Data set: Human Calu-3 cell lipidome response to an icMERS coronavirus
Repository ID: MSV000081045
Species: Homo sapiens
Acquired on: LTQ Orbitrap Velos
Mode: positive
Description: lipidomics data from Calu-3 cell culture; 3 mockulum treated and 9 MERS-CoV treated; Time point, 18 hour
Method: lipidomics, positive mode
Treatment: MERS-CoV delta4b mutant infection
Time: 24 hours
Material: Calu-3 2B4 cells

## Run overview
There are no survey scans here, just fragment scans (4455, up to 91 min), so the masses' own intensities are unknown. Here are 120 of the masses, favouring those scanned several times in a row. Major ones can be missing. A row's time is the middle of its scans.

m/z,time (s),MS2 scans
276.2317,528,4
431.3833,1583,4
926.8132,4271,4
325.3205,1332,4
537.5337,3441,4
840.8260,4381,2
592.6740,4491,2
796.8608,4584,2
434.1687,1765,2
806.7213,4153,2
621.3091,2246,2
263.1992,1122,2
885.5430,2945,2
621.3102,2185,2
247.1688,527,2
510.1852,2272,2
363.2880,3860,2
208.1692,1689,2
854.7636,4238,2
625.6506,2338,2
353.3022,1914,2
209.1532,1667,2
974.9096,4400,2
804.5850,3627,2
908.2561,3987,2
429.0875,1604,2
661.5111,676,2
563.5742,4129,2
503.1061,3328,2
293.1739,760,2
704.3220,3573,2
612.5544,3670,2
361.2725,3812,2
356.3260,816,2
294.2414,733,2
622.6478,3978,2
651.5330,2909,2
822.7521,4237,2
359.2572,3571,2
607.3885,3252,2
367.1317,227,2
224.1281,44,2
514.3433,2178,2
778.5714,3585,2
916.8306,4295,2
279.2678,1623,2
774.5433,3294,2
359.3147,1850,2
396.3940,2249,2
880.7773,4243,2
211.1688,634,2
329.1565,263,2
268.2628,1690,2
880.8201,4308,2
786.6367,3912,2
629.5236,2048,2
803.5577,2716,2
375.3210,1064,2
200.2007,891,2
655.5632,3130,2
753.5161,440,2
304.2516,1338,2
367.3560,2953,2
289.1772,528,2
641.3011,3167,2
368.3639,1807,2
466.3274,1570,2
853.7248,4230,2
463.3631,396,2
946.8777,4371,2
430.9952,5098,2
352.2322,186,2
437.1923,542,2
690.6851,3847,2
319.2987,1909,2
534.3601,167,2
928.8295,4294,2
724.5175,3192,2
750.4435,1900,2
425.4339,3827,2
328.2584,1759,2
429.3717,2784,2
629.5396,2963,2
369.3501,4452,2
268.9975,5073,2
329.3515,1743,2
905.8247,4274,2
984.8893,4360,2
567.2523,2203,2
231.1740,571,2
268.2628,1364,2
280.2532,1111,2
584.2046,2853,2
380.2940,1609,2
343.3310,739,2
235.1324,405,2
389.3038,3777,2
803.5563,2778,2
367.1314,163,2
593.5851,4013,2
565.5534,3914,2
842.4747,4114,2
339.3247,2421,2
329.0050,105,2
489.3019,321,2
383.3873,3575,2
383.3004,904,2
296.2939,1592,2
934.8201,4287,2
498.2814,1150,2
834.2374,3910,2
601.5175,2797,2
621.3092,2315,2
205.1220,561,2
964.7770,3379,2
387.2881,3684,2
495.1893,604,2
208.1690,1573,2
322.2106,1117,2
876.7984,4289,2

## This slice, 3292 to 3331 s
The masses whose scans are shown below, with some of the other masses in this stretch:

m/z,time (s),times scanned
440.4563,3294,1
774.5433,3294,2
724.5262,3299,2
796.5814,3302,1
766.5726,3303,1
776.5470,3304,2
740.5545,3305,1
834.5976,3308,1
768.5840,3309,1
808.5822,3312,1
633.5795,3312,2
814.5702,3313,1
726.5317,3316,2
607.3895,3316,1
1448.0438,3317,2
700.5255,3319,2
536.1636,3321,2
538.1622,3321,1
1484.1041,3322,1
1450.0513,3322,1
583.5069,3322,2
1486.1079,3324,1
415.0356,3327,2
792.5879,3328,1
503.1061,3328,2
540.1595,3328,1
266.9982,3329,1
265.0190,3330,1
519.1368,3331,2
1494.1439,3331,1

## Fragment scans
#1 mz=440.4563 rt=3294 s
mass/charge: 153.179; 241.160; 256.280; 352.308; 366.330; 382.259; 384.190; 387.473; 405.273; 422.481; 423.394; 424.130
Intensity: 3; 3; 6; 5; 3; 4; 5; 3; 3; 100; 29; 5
Best ion formula, uncertain: C27H58N3O+. This scan alone may not settle the call. Some main peaks are unassigned, so the spectrum may be mixed.

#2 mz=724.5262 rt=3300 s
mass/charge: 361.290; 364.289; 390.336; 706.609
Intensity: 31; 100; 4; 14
Likely the lipid PE 36:3 (C41H76NO8P, [M+H-H2O]+). This scan alone may not settle the call. Confidence 0.74.
Assigned peaks:
  361.290: C27H37+

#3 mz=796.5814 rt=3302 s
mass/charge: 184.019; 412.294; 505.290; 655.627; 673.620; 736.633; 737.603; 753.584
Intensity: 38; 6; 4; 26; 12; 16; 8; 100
Best ion formula, uncertain: C45H83NO8P+. This scan alone may not settle the call.

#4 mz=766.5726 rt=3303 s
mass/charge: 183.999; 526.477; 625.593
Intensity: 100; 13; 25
Likely the lipid PC 36:3 (C44H82NO8P, [M+H-H2O]+). Confidence 0.81.
Assigned peaks:
  183.999: C3H7NO6P+
  625.593: C43H77O2+

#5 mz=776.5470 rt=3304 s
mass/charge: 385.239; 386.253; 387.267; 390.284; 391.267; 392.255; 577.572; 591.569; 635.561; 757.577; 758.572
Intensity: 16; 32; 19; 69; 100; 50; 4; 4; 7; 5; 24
Best ion formula, uncertain: C45H77NO7P+. What was isolated is the M+2 isotope of that ion.

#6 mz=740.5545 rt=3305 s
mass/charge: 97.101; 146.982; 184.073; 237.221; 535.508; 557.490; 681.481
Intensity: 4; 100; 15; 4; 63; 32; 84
Tentatively the lipid PC O-32:1 (C40H80NO7P, [M+Na]+). Confidence 0.55.
Assigned peaks:
  146.982: C2H5NaO4P+
  535.508: C35H67O3+
  681.481: C37H71NaO7P+ (C3H9N lost)

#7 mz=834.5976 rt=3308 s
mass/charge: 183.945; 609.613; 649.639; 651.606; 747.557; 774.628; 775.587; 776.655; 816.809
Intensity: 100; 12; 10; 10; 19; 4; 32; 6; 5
Best ion formula, uncertain: C48H85NO8P+. This scan alone may not settle the call. Some main peaks are unassigned, so the spectrum may be mixed.

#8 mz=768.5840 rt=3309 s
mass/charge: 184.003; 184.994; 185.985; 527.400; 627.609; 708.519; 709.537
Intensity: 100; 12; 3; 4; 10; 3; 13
Tentatively the lipid PC 36:2 (C44H84NO8P, [M+H-H2O]+). This scan alone may not settle the call. Confidence 0.62.
Assigned peaks:
  627.609: C43H79O2+
  709.537: C41H76NO6P+•

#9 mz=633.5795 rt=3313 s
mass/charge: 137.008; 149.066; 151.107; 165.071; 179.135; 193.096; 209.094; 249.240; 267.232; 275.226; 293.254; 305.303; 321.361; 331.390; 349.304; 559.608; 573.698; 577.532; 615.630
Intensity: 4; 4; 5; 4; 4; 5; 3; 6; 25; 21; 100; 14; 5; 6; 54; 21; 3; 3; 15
Best ion formula, uncertain: C41H77O4+. This scan alone may not settle the call.

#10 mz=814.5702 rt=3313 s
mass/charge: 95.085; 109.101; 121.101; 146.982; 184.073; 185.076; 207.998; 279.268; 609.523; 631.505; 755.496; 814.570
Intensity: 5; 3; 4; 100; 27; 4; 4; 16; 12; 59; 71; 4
Likely the lipid PC O-38:6 (C46H82NO7P, [M+Na]+). Confidence 0.86.
Assigned peaks:
  95.085: C7H11+
  146.982: C2H5NaO4P+
  279.268: C19H35O+
  755.496: C43H73NaO7P+ (C3H9N lost)
  814.570: precursor

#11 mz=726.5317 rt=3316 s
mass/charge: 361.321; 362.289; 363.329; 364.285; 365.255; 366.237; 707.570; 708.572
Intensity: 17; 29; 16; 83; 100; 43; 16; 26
Tentatively the lipid PE 36:3 (C41H76NO8P, [M+H-H2O]+). What was isolated is the M+2 isotope of that ion. Confidence 0.54.

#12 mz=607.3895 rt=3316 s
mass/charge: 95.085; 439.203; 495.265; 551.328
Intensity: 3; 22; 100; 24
Likely formula C38H55O4P ([M+H]+, ion C38H56O4P+). Confidence 0.87. Likely class: Organic phosphoric acids and derivatives.
Chance of each structure for C38H55O4P [M+H]+:
  CC(C)(C)c1ccc(OP(=O)(Oc2ccc(C(C)(C)C)cc2C(C)(C)C)Oc2ccc(C(C)(C)C)cc2C(C)(C)C)cc1 (in silico) 0.16
  (2-tert-butylphenyl) bis(2,4-ditert-butylphenyl) phosphate, CC(C)(C)c1ccc(OP(=O)(Oc2ccccc2C(C)(C)C)Oc2ccc(C(C)(C)C)cc2C(C)(C)C)c(C(C)(C)C)c1 0.04
  other 0.80
Assigned peaks:
  439.203: C26H32O4P+
  495.265: C30H40O4P+
  551.328: C34H48O4P+ (C4H8 lost)

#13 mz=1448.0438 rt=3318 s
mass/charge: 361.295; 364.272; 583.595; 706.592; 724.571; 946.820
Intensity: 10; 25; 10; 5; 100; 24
Best ion formula, uncertain: C82H149N2O14P2+. Another ion of the same compound would help confirm this. Some main peaks are unassigned, so the spectrum may be mixed.

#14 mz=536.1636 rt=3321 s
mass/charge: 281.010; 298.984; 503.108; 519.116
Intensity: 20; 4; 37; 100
Reads as siloxane background ion. This scan alone may not settle the call. Confidence 0.93.

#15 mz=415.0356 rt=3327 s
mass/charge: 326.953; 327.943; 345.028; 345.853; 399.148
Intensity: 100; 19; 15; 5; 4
Reads as inorganic or metal-containing ion. Confidence 0.65.

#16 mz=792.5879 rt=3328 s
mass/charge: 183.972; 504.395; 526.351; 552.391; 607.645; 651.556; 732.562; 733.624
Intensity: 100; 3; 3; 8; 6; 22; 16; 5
Best ion formula, uncertain: C46H83NO7P+. Some main peaks are unassigned, so the spectrum may be mixed.

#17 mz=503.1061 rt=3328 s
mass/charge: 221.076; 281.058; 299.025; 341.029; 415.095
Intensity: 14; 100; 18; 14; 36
Reads as siloxane background ion. This scan alone may not settle the call. Confidence 0.93.

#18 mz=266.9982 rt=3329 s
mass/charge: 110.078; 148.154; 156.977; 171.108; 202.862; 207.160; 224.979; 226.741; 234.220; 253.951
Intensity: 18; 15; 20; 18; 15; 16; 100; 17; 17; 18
Reads as inorganic or metal-containing ion. This scan alone may not settle the call. Confidence 0.78.

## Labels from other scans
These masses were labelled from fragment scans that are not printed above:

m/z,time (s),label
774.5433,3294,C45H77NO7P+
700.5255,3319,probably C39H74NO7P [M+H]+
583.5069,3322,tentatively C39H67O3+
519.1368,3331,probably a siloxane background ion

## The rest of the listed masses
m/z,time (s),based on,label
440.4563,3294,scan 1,tentatively C27H58N3O+ (the spectrum may be mixed)
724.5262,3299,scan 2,"likely PE 36:3, C41H76NO8P [M+H-H2O]+"
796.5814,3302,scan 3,tentatively C45H83NO8P+
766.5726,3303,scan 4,"likely PC 36:3, C44H82NO8P [M+H-H2O]+"
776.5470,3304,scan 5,perhaps an isotope peak of C45H77NO7P+
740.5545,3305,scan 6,"tentatively PC O-32:1, C40H80NO7P [M+Na]+"
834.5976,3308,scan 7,tentatively C48H85NO8P+ (the spectrum may be mixed)
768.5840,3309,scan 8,"tentatively PC 36:2, C44H84NO8P [M+H-H2O]+"
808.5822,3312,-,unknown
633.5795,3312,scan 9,tentatively C41H77O4+
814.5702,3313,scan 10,"likely PC O-38:6, C46H82NO7P [M+Na]+"
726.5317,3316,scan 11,perhaps an isotope peak of C41H75NO7P+
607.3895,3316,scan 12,probably C38H55O4P [M+H]+
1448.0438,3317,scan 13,tentatively C82H149N2O14P2+ (the spectrum may be mixed)
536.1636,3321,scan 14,probably a siloxane background ion
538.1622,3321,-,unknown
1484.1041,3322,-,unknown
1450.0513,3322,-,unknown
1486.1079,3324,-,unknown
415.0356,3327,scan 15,probably an inorganic or metal-containing ion
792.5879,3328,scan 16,tentatively C46H83NO7P+ (the spectrum may be mixed)
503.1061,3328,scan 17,probably a siloxane background ion
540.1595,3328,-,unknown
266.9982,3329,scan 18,probably an inorganic or metal-containing ion
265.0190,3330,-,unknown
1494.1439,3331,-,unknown